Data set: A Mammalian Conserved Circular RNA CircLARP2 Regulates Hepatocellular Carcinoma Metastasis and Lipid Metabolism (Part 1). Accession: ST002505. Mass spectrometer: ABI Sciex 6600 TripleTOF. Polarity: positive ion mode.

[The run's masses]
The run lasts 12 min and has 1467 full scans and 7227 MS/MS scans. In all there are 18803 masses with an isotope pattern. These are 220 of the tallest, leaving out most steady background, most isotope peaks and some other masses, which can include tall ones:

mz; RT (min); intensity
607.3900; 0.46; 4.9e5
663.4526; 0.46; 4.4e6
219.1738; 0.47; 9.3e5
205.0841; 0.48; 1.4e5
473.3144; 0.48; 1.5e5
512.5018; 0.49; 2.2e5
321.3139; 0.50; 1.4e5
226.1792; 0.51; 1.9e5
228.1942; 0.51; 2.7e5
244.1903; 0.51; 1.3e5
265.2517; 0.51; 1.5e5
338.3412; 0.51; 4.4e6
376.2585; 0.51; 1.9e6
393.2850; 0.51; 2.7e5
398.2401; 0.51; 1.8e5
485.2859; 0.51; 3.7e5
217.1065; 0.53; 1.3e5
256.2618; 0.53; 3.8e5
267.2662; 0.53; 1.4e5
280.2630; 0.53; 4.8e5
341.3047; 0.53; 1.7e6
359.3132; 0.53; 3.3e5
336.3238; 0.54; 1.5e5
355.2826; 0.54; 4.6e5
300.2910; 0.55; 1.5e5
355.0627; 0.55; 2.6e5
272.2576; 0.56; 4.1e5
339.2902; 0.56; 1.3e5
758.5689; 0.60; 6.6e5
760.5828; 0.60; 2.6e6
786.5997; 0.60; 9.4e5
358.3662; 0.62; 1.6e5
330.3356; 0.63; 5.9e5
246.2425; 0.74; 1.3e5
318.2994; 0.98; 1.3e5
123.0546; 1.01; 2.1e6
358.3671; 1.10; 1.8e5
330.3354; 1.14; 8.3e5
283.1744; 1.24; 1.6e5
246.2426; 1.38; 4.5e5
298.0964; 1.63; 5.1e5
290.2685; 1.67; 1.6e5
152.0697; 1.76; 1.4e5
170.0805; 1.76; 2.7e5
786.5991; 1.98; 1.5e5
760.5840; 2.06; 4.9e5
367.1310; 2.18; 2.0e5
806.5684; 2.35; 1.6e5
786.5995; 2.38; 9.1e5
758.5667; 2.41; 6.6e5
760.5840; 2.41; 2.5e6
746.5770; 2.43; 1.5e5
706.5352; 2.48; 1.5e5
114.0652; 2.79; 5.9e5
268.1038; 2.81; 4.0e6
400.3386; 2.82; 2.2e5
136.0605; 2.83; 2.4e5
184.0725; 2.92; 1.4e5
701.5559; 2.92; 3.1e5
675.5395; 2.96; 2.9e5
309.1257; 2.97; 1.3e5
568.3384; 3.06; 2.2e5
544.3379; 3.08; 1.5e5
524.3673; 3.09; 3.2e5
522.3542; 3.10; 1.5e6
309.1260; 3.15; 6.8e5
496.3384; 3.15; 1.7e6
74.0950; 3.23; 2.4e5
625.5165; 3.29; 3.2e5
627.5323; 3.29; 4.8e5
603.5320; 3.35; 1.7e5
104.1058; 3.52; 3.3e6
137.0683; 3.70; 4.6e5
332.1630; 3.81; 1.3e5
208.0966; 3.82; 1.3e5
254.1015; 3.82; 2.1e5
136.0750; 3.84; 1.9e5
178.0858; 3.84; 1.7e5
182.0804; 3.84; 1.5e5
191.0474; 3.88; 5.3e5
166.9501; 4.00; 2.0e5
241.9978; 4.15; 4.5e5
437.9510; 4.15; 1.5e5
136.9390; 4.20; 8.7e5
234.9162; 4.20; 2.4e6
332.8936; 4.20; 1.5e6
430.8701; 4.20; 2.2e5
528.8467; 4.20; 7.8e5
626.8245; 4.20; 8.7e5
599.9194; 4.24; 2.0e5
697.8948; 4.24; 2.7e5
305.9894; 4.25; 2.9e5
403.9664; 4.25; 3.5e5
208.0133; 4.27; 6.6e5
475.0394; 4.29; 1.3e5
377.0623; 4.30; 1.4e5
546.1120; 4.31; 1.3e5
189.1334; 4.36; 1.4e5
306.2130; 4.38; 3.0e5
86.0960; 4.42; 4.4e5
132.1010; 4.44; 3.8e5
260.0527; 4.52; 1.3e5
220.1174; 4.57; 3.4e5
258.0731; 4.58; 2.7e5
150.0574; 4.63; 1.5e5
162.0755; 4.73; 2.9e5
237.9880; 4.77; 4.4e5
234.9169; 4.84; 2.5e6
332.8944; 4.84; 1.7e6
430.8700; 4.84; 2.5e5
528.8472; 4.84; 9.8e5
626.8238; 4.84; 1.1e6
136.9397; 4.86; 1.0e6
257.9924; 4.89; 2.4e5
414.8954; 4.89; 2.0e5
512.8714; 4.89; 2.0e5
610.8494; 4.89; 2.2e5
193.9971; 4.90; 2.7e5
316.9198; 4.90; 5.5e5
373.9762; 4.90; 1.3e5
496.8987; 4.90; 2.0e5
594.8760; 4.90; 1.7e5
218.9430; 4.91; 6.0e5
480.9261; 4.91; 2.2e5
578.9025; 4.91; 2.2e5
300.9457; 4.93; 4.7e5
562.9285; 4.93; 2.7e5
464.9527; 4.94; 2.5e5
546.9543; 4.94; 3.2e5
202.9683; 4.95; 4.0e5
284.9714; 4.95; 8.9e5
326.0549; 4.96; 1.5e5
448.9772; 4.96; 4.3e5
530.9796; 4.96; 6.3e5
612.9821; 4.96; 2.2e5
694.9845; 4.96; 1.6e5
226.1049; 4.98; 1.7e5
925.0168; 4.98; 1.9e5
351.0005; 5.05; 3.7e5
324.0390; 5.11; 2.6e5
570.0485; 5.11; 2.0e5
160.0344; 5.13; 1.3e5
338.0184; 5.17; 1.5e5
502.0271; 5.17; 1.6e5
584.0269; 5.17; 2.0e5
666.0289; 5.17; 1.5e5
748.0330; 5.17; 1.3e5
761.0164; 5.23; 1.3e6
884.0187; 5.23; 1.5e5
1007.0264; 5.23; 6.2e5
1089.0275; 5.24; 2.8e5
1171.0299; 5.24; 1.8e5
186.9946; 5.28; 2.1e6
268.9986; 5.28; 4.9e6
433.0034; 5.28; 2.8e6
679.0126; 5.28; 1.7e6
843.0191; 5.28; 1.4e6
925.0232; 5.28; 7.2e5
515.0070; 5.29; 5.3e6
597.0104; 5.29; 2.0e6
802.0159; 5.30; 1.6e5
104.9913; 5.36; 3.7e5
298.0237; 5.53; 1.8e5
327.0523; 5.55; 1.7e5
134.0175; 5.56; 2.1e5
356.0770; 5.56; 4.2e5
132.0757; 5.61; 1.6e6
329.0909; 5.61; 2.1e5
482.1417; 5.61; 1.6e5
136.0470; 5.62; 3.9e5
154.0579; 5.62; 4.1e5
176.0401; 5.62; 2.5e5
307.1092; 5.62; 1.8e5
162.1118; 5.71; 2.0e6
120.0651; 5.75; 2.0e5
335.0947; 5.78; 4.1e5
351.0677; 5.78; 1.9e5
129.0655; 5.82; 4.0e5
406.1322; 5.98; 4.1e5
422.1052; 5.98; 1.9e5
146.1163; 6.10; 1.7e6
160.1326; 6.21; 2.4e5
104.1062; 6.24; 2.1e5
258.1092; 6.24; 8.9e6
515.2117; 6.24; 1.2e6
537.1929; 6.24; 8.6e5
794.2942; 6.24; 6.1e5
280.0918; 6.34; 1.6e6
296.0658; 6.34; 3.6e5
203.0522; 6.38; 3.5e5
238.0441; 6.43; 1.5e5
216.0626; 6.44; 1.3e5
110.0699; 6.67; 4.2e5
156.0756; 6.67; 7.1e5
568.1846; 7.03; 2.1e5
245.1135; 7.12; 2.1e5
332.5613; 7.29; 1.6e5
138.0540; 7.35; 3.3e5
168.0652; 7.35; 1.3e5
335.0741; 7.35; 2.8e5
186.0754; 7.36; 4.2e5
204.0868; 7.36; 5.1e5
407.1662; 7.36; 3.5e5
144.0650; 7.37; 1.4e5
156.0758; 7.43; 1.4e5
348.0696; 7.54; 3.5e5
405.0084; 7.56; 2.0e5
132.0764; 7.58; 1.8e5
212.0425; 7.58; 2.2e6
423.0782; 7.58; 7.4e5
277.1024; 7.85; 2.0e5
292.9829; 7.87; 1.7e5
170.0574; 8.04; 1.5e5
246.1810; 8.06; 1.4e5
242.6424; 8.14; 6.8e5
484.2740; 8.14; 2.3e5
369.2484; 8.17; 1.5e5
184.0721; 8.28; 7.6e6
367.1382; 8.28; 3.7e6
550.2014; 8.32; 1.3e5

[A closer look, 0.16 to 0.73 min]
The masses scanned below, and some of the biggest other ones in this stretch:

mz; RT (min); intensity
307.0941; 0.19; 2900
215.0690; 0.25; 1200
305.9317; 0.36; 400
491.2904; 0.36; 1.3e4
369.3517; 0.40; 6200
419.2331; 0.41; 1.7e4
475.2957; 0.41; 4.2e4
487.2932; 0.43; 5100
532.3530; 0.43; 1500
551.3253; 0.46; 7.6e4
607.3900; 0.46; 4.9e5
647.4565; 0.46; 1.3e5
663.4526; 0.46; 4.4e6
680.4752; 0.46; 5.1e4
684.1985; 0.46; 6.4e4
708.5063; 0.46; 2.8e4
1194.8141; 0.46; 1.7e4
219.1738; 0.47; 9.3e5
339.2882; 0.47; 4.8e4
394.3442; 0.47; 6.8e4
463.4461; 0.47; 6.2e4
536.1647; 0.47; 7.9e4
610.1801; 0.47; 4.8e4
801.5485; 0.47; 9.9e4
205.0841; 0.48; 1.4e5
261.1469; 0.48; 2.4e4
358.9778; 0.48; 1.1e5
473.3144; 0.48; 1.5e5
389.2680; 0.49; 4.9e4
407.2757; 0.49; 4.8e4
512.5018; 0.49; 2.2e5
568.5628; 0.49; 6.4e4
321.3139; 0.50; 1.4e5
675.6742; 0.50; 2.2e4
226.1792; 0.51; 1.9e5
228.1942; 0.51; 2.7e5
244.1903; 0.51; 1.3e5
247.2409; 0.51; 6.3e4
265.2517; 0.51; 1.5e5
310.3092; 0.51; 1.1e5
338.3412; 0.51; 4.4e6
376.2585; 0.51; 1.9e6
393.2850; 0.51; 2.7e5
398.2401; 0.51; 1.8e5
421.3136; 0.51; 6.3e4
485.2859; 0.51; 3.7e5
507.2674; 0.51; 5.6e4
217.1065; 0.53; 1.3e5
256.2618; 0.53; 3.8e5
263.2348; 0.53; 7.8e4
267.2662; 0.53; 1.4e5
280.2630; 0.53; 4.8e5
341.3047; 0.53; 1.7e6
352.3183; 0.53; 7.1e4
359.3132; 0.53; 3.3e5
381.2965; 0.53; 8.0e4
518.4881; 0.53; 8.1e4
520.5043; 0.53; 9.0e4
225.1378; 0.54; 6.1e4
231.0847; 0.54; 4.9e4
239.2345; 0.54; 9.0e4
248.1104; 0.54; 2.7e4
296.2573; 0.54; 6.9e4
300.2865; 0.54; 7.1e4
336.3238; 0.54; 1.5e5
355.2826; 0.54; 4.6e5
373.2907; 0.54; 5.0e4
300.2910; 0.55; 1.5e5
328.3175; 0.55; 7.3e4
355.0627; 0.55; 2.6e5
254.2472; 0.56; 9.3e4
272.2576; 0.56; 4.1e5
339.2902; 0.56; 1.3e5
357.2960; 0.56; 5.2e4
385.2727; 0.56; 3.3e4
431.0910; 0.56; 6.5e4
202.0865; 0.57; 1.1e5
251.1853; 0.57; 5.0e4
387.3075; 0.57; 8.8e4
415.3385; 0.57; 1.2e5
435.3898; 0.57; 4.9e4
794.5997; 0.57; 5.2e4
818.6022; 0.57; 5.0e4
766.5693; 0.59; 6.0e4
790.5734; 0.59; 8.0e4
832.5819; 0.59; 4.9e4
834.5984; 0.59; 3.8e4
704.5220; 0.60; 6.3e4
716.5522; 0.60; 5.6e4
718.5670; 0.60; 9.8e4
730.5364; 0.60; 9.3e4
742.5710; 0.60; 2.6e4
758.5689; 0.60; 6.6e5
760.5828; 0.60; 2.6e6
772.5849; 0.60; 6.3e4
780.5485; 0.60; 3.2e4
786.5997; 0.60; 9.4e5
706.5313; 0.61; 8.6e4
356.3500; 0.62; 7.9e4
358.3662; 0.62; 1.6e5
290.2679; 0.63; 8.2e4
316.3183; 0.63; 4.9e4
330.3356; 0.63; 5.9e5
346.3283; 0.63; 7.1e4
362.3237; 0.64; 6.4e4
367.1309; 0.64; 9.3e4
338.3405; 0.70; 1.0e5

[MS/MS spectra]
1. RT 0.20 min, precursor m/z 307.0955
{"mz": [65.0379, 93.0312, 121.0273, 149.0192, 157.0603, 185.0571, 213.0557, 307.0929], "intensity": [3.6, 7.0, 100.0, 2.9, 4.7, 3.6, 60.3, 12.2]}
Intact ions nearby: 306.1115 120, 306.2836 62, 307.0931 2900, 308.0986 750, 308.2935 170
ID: C19H15O4+; most likely C19H14O4 as [M+H]+. No structure assigned.
Ranked candidates for C19H14O4 [M+H]+:
- O=C(c1ccc(O)cc1)c1ccc(O)cc1-c1ccc(O)cc1 11%
- [4-(4-hydroxyphenoxy)phenyl]-(4-hydroxyphenyl)methanone, O=C(c1ccc(O)cc1)c1ccc(Oc2ccc(O)cc2)cc1 4%
- O=C(c1ccc(O)cc1)c1ccc(O)c(-c2ccc(O)cc2)c1 3%
- other 82%
Annotated peaks:
- 307.0929 = C19H15O4+ precursor
- 213.0557 = C13H9O3+
- 121.0273 = C7H5O2+

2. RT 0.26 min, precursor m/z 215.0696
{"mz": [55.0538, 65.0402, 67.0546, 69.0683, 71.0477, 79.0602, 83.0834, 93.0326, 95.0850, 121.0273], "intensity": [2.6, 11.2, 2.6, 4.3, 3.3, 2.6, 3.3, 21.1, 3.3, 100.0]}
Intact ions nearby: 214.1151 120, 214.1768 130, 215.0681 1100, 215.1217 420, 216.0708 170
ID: C13H11O3+; most likely C13H10O3 as [M+H]+. No structure assigned.
Ranked candidates for C13H10O3 [M+H]+:
- phenyl (E)-3-(furan-2-yl)prop-2-enoate, O=C(C=Cc1ccco1)Oc1ccccc1 44%
- Phenyl salicylate, O=C(Oc1ccccc1)c1ccccc1O 13%
- phenyl (E)-3-(furan-3-yl)prop-2-enoate, O=C(C=Cc1ccoc1)Oc1ccccc1 3%
- other 40%
Annotated peaks:
- 121.0273 = C7H5O2+
- 93.0326 = C6H5O+

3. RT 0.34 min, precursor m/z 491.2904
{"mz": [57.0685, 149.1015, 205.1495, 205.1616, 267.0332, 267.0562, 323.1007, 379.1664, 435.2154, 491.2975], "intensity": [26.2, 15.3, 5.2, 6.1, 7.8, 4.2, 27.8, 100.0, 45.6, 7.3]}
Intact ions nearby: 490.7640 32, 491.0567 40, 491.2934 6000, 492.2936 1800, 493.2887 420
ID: C28H44O5P+; most likely C28H43O5P as [M+H]+. No structure assigned. A better scan would help confirm this.
Annotated peaks:
- 379.1664 = C20H28O5P+
- 57.0685 = C4H9+

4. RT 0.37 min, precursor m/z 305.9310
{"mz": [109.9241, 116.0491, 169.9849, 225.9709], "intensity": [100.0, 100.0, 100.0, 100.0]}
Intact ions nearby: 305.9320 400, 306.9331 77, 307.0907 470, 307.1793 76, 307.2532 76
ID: Likely inorganic or metal-containing ion. The spectrum may be mixed.

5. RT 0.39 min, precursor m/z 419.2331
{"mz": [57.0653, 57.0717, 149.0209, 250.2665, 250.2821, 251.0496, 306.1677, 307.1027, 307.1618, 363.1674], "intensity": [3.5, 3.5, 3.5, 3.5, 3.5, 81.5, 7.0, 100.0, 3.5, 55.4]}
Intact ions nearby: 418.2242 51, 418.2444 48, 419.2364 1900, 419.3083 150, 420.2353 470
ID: Tentative composition C24H36O4P+. May be an in-source fragment. Some main peaks are unassigned, so the spectrum may be mixed.

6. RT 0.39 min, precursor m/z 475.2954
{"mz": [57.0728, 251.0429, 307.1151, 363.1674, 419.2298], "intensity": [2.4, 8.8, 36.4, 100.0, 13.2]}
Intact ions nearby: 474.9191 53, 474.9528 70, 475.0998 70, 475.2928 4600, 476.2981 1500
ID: The ion is C28H44O4P+. A better scan would help confirm this. Some main peaks are unassigned, so the spectrum may be mixed.

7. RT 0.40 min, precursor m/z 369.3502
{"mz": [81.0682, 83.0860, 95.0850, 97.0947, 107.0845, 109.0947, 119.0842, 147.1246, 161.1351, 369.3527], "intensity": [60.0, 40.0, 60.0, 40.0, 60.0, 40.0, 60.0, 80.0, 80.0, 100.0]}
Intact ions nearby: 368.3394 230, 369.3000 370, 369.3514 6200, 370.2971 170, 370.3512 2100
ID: Tentative composition C27H45+. Some main peaks are unassigned, so the spectrum may be mixed.

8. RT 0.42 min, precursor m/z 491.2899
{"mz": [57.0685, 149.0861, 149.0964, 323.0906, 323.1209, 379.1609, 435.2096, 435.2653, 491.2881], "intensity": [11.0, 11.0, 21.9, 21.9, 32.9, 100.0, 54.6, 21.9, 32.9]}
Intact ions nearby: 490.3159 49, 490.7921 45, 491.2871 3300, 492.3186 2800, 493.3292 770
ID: The ion is C28H44O5P+. A better scan would help confirm this. Some main peaks are unassigned, so the spectrum may be mixed.

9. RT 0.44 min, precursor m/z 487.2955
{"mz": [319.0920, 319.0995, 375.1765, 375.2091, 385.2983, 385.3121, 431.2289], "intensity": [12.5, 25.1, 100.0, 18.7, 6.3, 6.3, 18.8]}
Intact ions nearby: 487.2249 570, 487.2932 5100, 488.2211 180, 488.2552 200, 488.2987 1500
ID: Tentative composition C29H44O4P+. Some main peaks are unassigned, so the spectrum may be mixed.

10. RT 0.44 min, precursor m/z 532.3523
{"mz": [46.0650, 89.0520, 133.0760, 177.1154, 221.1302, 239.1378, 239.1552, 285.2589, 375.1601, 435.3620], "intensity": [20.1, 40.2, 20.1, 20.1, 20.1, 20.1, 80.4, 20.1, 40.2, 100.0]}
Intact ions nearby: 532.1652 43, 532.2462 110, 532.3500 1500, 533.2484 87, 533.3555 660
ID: Low-mass fragments fit 46.0650 C2H8N+. No confident formula. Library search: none.

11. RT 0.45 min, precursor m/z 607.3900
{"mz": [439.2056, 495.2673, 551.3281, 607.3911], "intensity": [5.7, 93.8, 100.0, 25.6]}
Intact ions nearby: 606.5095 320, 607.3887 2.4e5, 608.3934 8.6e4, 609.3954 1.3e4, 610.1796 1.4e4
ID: C38H56O4P+; most likely C38H55O4P as [M+H]+. No structure assigned.
Ranked candidates for C38H55O4P [M+H]+:
- CC(C)(C)c1ccc(OP(=O)(Oc2ccc(C(C)(C)C)cc2C(C)(C)C)Oc2ccc(C(C)(C)C)cc2C(C)(C)C)cc1 (in silico) 17%
- (2-tert-butylphenyl) bis(2,4-ditert-butylphenyl) phosphate, CC(C)(C)c1ccc(OP(=O)(Oc2ccccc2C(C)(C)C)Oc2ccc(C(C)(C)C)cc2C(C)(C)C)c(C(C)(C)C)c1 3%
- other 80%
Annotated peaks:
- 607.3911 = C38H56O4P+ precursor
- 551.3281 = C34H48O4P+
- 495.2673 = C30H40O4P+
- 439.2056 = C26H32O4P+

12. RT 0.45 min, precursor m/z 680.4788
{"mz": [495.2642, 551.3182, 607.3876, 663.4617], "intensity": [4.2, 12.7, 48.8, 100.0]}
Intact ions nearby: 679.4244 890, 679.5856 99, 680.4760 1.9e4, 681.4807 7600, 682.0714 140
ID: The ion is C42H67NO4P+. This ion alone may not settle the call.

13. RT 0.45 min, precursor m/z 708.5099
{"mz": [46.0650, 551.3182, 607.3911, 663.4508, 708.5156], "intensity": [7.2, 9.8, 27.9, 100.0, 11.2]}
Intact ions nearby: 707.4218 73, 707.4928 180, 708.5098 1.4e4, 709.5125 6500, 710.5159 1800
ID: Precursor loses C2H7N to 663.4508. Low-mass fragments fit 46.0650 C2H8N+. No confident formula. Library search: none.

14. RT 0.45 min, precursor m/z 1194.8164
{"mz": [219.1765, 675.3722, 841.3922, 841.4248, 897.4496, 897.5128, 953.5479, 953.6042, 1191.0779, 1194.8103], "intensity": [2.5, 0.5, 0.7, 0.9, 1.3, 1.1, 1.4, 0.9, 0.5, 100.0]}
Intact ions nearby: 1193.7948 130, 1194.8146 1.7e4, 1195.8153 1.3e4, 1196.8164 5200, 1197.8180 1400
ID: Tentative composition C73H112NO12+.

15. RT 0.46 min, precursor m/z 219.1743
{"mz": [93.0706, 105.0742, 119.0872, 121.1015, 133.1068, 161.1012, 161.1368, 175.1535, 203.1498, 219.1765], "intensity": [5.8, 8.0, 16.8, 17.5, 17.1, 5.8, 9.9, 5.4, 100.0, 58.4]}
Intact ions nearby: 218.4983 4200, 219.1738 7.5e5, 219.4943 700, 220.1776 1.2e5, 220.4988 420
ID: Low-mass fragments fit 121.1015 C9H13+, 93.0706 C7H9+. No confident formula. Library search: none.

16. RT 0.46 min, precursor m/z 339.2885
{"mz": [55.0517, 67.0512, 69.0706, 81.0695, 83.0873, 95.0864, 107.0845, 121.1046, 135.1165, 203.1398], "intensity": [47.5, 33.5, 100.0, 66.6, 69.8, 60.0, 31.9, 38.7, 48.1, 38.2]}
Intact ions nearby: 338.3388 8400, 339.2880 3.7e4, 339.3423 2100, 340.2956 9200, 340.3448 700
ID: The ion is C21H39O3+. A better scan would help confirm this.

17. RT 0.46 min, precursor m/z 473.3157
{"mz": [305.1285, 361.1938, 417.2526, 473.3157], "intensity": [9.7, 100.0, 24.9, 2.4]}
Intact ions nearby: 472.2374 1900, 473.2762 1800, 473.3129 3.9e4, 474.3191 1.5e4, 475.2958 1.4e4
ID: Tentative composition C29H46O3P+.
Annotated peaks:
- 473.3157 = C29H46O3P+ precursor
- 417.2526 = C25H38O3P+
- 361.1938 = C21H30O3P+
- 305.1285 = C17H22O3P+

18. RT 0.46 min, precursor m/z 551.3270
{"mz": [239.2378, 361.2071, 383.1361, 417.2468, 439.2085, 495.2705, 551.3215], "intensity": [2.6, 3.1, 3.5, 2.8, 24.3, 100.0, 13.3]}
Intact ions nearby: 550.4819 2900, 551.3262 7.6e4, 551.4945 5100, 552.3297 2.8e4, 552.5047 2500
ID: Elutes with scan 11, which has this ion among its fragments, so it may be a piece formed before the scan. Without that clue: No confident formula. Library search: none.

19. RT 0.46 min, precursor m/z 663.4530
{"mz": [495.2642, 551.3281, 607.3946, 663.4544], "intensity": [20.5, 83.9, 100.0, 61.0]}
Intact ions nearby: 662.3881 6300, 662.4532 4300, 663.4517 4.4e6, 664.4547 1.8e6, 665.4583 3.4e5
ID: Likely Tris(2,4-di-tert-butylphenyl)phosphate, CC(C)(C)c1ccc(OP(=O)(Oc2ccc(C(C)(C)C)cc2C(C)(C)C)Oc2ccc(C(C)(C)C)cc2C(C)(C)C)c(C(C)(C)C)c1 (C42H63O4P, [M+H]+).
Ranked candidates for C42H63O4P [M+H]+:
- Tris(2,4-di-tert-butylphenyl)phosphate, CC(C)(C)c1ccc(OP(=O)(Oc2ccc(C(C)(C)C)cc2C(C)(C)C)Oc2ccc(C(C)(C)C)cc2C(C)(C)C)c(C(C)(C)C)c1 78%
- other 22%
Annotated peaks:
- 663.4544 = C42H64O4P+ precursor
- 607.3946 = C38H56O4P+
- 551.3281 = C34H48O4P+
- 495.2642 = C30H40O4P+

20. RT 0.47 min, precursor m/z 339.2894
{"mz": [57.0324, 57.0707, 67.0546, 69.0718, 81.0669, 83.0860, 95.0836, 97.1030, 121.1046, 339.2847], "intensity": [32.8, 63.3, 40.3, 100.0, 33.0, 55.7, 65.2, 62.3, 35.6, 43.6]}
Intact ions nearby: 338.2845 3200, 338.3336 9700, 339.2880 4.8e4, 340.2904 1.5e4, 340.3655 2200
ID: The ion is C21H39O3+. A better scan would help confirm this. Some main peaks are unassigned, so the spectrum may be mixed.

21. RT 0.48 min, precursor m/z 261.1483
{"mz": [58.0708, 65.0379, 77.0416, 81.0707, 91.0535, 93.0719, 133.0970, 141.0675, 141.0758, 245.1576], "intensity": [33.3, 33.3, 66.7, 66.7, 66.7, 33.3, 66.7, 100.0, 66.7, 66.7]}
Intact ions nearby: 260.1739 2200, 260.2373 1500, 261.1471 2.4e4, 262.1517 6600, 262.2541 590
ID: Tentative composition C16H21O3+. Some main peaks are unassigned, so the spectrum may be mixed.

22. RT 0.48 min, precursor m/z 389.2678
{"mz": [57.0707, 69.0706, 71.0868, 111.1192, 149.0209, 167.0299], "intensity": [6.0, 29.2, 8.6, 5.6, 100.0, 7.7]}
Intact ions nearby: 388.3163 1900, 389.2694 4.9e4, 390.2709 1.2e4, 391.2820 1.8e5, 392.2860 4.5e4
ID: The ion is C24H37O4+. This ion alone may not settle the call. Some main peaks are unassigned, so the spectrum may be mixed.

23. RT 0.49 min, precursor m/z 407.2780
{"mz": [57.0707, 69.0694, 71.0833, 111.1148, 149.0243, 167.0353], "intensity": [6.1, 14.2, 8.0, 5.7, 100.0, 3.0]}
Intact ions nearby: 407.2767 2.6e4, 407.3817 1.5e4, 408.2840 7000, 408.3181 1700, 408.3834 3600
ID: C24H39O5+; most likely C24H38O5 as [M+H]+. No structure assigned.
Annotated peaks:
- 149.0243 = C8H5O3+
- 69.0694 = C5H9+
- 57.0707 = C4H9+

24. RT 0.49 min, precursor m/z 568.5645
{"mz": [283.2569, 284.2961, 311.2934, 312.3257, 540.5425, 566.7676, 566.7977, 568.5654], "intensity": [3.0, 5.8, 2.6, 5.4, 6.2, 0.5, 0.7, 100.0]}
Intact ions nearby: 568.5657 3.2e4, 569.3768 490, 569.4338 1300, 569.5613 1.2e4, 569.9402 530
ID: The ion is C36H74NO3+. Class: Fatty Acyls.
Annotated peaks:
- 568.5654 = C36H74NO3+ precursor
- 312.3257 = C20H42NO+
- 311.2934 = C20H39O2+
- 284.2961 = C18H38NO+

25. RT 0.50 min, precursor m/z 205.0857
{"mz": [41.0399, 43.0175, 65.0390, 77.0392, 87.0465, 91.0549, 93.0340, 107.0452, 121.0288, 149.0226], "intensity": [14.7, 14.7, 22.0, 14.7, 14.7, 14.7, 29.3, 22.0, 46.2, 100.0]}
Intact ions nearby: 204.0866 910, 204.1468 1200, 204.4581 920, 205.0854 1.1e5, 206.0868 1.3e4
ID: The ion is C12H13O3+.
Ranked candidates for C12H14O4 [M+H-H2O]+:
- Monobutyl phthalate, CCCCOC(=O)c1ccccc1C(=O)O 26%
- other 74%
Annotated peaks:
- 149.0226 = C8H5O3+
- 121.0288 = C7H5O2+
- 93.0340 = C6H5O+
- 91.0549 = C7H7+
- 77.0392 = C6H5+
- 65.0390 = C5H5+
- 43.0175 = C2H3O+

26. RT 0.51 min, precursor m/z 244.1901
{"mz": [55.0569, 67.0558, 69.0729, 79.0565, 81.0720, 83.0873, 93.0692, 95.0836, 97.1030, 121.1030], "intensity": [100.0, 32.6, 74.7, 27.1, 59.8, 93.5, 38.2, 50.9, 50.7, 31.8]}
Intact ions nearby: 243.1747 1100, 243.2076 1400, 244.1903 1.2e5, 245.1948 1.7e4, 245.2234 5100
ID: The ion is C13H26NO3+. This ion alone may not settle the call. Some main peaks are unassigned, so the spectrum may be mixed.

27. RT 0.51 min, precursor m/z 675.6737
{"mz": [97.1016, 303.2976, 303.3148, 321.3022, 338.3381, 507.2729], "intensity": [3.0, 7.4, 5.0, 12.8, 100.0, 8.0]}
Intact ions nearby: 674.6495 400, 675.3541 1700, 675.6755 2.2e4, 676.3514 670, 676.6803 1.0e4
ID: Tentative composition C44H87N2O2+. This ion alone may not settle the call. Some main peaks are unassigned, so the spectrum may be mixed.

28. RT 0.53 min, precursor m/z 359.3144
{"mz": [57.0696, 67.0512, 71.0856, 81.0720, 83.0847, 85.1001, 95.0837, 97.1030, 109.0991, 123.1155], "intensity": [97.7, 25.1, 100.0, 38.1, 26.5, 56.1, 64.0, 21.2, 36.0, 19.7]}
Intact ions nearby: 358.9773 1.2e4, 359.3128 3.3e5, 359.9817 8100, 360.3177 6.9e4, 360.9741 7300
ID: MG 18:0, C21H42O4, [M+H]+ (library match).
Annotated peaks:
- 123.1155 = C9H15+
- 85.1001 = C6H13+
- 83.0847 = C6H11+
- 71.0856 = C5H11+
- 57.0696 = C4H9+

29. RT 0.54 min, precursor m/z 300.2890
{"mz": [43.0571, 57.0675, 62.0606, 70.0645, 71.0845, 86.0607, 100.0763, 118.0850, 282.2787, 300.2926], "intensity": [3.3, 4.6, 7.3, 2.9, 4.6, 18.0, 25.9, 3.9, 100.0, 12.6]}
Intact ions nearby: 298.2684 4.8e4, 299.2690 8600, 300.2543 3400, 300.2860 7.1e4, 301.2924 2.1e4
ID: The ion is C18H38NO2+.
Annotated peaks:
- 300.2926 = C18H38NO2+ precursor
- 282.2787 = C18H36NO+
- 100.0763 = C5H10NO+
- 86.0607 = C4H8NO+
- 71.0845 = C5H11+
- 62.0606 = C2H8NO+

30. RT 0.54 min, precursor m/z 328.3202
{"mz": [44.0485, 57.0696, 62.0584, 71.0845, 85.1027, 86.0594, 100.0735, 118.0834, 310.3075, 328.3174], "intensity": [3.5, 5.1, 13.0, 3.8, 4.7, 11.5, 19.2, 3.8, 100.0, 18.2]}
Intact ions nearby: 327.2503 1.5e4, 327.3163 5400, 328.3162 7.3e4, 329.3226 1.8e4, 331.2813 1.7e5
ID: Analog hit: SPB 18:0;O | [M+H]+ | delta +42.0106 | +C2H2O. Likely C20H41NO2, observed as [M+H]+. The link is tentative.
Annotated peaks:
- 328.3174 = C20H42NO2+ precursor
- 310.3075 = C20H40NO+
- 71.0845 = C5H11+
- 57.0696 = C4H9+

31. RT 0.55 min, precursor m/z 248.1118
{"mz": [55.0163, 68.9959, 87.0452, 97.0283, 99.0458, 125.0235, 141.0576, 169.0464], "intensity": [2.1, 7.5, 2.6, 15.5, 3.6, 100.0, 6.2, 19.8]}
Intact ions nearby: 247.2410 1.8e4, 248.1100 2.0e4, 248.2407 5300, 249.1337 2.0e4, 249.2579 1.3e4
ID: The ion is C10H18NO6+.
Annotated peaks:
- 125.0235 = C6H5O3+
- 97.0283 = C5H5O2+
- 68.9959 = C3HO2+

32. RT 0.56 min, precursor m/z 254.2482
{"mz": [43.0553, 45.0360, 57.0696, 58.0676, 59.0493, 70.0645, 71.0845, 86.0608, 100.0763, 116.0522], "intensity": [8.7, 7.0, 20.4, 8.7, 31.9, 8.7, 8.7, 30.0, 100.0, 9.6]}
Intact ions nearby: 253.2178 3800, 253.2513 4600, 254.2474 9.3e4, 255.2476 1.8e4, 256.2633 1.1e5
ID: The ion is C16H32NO+. This ion alone may not settle the call.
Annotated peaks:
- 100.0763 = C5H10NO+
- 86.0608 = C4H8NO+
- 71.0845 = C5H11+
- 70.0645 = C4H8N+
- 59.0493 = C3H7O+
- 57.0696 = C4H9+
- 43.0553 = C3H7+

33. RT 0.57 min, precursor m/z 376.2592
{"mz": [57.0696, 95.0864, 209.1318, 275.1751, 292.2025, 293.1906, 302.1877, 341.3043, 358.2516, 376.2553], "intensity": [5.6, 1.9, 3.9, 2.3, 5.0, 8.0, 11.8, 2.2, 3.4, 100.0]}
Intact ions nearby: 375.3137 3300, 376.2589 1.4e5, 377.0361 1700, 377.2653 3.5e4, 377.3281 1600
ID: Likely CC(C)(C)C(=O)Nc1cc(NC(=O)C(C)(C)C)cc(NC(=O)C(C)(C)C)c1 (C21H33N3O3, [M+H]+).
Ranked candidates for C21H33N3O3 [M+H]+:
- CC(C)(C)C(=O)Nc1cc(NC(=O)C(C)(C)C)cc(NC(=O)C(C)(C)C)c1 73%
- other 27%
Annotated peaks:
- 376.2553 = C21H34N3O3+ precursor
- 292.2025 = C16H26N3O2+
- 275.1751 = C16H23N2O2+
- 95.0864 = C7H11+
- 57.0696 = C4H9+

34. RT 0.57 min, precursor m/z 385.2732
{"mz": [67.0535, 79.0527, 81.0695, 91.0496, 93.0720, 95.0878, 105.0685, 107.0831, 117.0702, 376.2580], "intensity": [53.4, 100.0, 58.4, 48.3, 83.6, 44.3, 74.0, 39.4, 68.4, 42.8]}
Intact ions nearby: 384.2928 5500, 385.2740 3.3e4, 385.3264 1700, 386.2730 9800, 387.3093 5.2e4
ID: Low-mass fragments fit 117.0702 C9H9+, 81.0695 C6H9+. No confident formula. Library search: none.

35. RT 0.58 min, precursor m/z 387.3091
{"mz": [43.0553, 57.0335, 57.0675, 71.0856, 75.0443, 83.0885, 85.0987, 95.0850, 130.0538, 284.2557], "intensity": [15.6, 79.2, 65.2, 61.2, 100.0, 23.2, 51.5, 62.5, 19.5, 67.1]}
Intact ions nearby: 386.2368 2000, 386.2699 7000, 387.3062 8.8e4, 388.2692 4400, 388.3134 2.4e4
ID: Low-mass fragments fit 95.0850 C7H11+, 75.0443 C3H7O2+, 71.0856 C5H11+, 57.0335 C3H5O+, 43.0553 C3H7+. No confident formula. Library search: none.

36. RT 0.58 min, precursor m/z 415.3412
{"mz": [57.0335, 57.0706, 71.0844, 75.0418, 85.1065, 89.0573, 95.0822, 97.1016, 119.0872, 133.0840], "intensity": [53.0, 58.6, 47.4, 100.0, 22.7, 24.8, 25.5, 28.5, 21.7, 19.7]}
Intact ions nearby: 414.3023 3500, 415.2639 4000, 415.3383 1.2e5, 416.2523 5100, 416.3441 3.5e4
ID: Tentative composition C24H47O5+. This spectrum alone may not be enough to confirm it. Some main peaks are unassigned, so the spectrum may be mixed.

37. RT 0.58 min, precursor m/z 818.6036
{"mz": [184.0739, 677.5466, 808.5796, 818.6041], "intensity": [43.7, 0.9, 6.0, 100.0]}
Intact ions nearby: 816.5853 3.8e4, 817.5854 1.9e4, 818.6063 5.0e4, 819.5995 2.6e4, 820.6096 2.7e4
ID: Lipid: PC O-40:7 (C48H84NO7P, [M+H]+).

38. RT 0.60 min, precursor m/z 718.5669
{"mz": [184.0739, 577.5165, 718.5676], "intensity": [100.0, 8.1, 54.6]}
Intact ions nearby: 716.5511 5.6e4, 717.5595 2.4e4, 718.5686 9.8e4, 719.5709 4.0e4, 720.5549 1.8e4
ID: C40H81NO7P+; most likely C40H80NO7P as [M+H]+. No structure assigned.
Annotated peaks:
- 718.5676 = C40H81NO7P+ precursor
- 577.5165 = C37H69O4+

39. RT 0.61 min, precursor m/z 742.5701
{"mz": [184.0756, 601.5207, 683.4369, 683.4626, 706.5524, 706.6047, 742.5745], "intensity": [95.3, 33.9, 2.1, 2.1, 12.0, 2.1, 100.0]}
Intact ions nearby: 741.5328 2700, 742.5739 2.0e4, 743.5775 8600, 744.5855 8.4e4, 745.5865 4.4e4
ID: C42H81NO7P+; most likely C42H80NO7P as [M+H]+. No structure assigned.
Annotated peaks:
- 742.5745 = C42H81NO7P+ precursor
- 706.5524 = C42H77NO5P+
- 601.5207 = C39H69O4+
- 184.0756 = C12H10NO+

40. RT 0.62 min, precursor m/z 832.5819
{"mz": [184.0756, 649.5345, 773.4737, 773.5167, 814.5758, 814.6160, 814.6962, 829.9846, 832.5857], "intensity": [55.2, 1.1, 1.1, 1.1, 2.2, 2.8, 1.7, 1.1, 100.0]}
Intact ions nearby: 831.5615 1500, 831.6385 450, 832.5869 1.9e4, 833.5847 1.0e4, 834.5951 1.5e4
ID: C48H83NO8P+; most likely C48H82NO8P as [M+H]+. No structure assigned.
Annotated peaks:
- 832.5857 = C48H83NO8P+ precursor
- 814.5758 = C48H81NO7P+
- 184.0756 = C12H10NO+

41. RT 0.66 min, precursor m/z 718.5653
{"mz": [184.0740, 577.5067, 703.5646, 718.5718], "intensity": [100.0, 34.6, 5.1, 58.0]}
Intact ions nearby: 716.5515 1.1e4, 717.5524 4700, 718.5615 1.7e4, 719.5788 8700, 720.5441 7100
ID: Probably PC O-32:2, C40H78NO7P, as [M+H]+. What was isolated is the M+2 isotope of that ion.

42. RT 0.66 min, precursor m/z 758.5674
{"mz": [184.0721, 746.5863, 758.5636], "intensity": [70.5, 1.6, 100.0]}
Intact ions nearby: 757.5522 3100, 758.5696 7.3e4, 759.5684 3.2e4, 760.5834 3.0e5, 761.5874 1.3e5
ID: [M+H]+ of PC 34:2, C42H80NO8P (rule-based lipid annotation).
Annotated peaks:
- 758.5636 = C42H81NO8P+ precursor
- 184.0721 = C5H15NO4P+

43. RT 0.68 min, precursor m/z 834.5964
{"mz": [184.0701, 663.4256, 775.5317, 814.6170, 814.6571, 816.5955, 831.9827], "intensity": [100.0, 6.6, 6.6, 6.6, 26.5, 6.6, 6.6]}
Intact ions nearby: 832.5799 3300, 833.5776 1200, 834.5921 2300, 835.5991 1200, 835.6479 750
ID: Tentative composition C48H85NO8P+.

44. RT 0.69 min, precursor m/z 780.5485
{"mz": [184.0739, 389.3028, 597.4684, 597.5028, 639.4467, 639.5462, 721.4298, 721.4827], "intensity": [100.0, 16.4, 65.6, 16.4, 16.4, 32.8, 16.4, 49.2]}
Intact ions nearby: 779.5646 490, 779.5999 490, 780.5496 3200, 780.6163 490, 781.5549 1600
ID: Comes out with scan 42, and the two masses fit one molecule, C42H80NO8P, as [M+H]+ there and [M+Na]+ here. The ion is then C42H80NNaO8P+.

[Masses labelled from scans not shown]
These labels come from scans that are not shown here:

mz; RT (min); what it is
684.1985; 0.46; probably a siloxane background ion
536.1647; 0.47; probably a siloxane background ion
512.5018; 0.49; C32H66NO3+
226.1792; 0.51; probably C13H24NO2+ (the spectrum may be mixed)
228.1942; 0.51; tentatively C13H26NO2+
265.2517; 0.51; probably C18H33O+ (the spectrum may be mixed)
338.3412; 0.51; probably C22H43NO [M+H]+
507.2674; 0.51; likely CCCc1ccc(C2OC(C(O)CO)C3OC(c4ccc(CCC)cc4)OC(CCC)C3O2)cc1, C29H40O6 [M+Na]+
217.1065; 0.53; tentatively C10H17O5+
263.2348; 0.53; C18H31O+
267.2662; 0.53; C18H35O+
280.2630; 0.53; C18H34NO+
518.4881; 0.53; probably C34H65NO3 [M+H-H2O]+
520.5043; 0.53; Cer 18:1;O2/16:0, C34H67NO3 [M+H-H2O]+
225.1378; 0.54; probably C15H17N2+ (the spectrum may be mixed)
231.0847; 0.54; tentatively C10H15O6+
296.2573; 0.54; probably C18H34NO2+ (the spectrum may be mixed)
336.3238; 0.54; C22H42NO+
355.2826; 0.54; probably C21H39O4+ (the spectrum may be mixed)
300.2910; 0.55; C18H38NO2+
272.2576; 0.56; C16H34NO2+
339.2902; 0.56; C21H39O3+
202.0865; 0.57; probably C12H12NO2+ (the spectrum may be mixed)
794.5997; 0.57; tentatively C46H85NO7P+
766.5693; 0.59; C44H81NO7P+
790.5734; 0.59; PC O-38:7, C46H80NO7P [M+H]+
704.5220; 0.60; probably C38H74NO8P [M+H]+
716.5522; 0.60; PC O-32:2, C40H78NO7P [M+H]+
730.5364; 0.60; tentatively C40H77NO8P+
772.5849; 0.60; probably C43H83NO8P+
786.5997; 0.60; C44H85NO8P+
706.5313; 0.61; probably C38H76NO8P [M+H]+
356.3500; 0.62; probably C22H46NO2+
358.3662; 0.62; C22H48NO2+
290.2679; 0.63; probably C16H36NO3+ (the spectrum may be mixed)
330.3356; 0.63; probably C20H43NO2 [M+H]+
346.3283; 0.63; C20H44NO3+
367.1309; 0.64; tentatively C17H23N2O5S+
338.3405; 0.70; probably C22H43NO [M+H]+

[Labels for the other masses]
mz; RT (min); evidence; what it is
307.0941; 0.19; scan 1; probably C19H14O4 [M+H]+
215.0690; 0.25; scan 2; probably C13H10O3 [M+H]+
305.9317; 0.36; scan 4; probably an inorganic or metal-containing ion
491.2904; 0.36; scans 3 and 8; probably C28H43O5P [M+H]+
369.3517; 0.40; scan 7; tentatively C27H45+ (the spectrum may be mixed)
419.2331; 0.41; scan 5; tentatively C24H36O4P+ (the spectrum may be mixed)
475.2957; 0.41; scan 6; probably C28H44O4P+ (the spectrum may be mixed)
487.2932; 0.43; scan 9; tentatively C29H44O4P+ (the spectrum may be mixed)
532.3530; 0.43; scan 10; not assigned
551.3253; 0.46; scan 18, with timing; probably an in-source fragment of the molecule that gives 663.4526 (likely Tris(2,4-di-tert-butylphenyl)phosphate), usually a lab contaminant
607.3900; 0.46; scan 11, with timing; C38H56O4P+, probably an in-source fragment of the molecule that gives 663.4526 (likely Tris(2,4-di-tert-butylphenyl)phosphate), usually a lab contaminant
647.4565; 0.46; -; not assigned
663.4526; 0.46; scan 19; likely Tris(2,4-di-tert-butylphenyl)phosphate, C42H63O4P [M+H]+, usually a lab contaminant
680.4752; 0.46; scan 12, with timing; probably [M+NH4]+ of the molecule that gives 663.4526 (likely Tris(2,4-di-tert-butylphenyl)phosphate), usually a lab contaminant
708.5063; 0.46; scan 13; not assigned
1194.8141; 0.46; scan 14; tentatively C73H112NO12+
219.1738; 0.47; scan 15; not assigned
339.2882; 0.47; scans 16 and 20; probably C21H39O3+
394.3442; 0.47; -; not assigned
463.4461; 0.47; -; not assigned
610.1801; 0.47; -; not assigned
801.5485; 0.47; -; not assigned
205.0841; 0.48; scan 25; C12H13O3+
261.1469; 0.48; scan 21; tentatively C16H21O3+ (the spectrum may be mixed)
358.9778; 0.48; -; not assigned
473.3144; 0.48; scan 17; tentatively C29H46O3P+
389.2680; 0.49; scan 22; probably C24H37O4+ (the spectrum may be mixed)
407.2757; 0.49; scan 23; probably C24H38O5 [M+H]+
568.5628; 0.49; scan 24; C36H74NO3+
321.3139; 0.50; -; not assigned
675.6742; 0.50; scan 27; tentatively C44H87N2O2+ (the spectrum may be mixed)
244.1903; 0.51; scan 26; probably C13H26NO3+ (the spectrum may be mixed)
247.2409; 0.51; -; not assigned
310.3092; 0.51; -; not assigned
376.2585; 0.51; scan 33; likely CC(C)(C)C(=O)Nc1cc(NC(=O)C(C)(C)C)cc(NC(=O)C(C)(C)C)c1, C21H33N3O3 [M+H]+, usually a lab contaminant
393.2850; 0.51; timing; probably [M+NH4]+ of the molecule that gives 376.2585 (C21H33N3O3), usually a lab contaminant
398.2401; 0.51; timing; probably [M+Na]+ of the molecule that gives 376.2585 (C21H33N3O3), usually a lab contaminant
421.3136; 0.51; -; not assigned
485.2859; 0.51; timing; probably [M+H]+ of the molecule that gives 507.2674 (C29H40O6)
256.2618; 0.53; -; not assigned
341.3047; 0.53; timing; probably [M+H-H2O]+ of the molecule that gives 359.3132 (putatively MG 18:0)
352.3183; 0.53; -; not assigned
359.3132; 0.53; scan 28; putatively MG 18:0, C21H42O4 [M+H]+
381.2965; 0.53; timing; probably [M+Na]+ of the molecule that gives 359.3132 (putatively MG 18:0)
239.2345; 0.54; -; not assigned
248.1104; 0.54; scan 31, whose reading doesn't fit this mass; not assigned
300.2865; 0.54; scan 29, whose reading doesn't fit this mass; not assigned
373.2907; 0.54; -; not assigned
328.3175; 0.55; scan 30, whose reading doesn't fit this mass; not assigned
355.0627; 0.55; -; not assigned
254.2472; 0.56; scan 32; probably C16H32NO+
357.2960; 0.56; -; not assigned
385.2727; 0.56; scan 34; not assigned
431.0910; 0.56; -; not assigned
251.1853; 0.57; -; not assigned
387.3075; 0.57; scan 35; not assigned
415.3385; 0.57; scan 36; tentatively C24H47O5+ (the spectrum may be mixed)
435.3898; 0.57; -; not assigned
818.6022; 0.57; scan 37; PC O-40:7, C48H84NO7P [M+H]+
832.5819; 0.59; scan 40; probably C48H82NO8P [M+H]+
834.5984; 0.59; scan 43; tentatively C48H85NO8P+
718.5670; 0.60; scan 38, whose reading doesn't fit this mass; not assigned
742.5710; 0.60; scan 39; probably C42H80NO7P [M+H]+
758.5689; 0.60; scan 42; PC 34:2, C42H80NO8P [M+H]+
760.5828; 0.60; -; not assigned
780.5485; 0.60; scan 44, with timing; probably [M+Na]+ of the molecule that gives 758.5689 (PC 34:2)
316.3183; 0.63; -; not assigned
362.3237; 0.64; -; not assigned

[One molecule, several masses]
- At 0.46 min, 4 masses probably come from one molecule, likely Tris(2,4-di-tert-butylphenyl)phosphate (C42H63O4P), usually a lab contaminant: 663.4526 [M+H]+, 680.4752 [M+NH4]+, 551.3253 fragment and 607.3900 fragment.
- At 0.51 min, 3 masses probably come from one molecule, likely CC(C)(C)C(=O)Nc1cc(NC(=O)C(C)(C)C)cc(NC(=O)C(C)(C)C)c1 (C21H33N3O3), usually a lab contaminant: 376.2585 [M+H]+, 398.2401 [M+Na]+ and 393.2850 [M+NH4]+.
- At 0.51 min, 2 masses probably come from one molecule, likely CCCc1ccc(C2OC(C(O)CO)C3OC(c4ccc(CCC)cc4)OC(CCC)C3O2)cc1 (C29H40O6): 507.2674 [M+Na]+ and 485.2859 [M+H]+.
- At 0.53 min, 3 masses probably come from one molecule, putatively MG 18:0 (C21H42O4): 359.3132 [M+H]+, 381.2965 [M+Na]+ and 341.3047 [M+H-H2O]+.
- At 0.60 min, 2 masses probably come from one molecule, PC 34:2 (C42H80NO8P): 758.5689 [M+H]+ and 780.5485 [M+Na]+.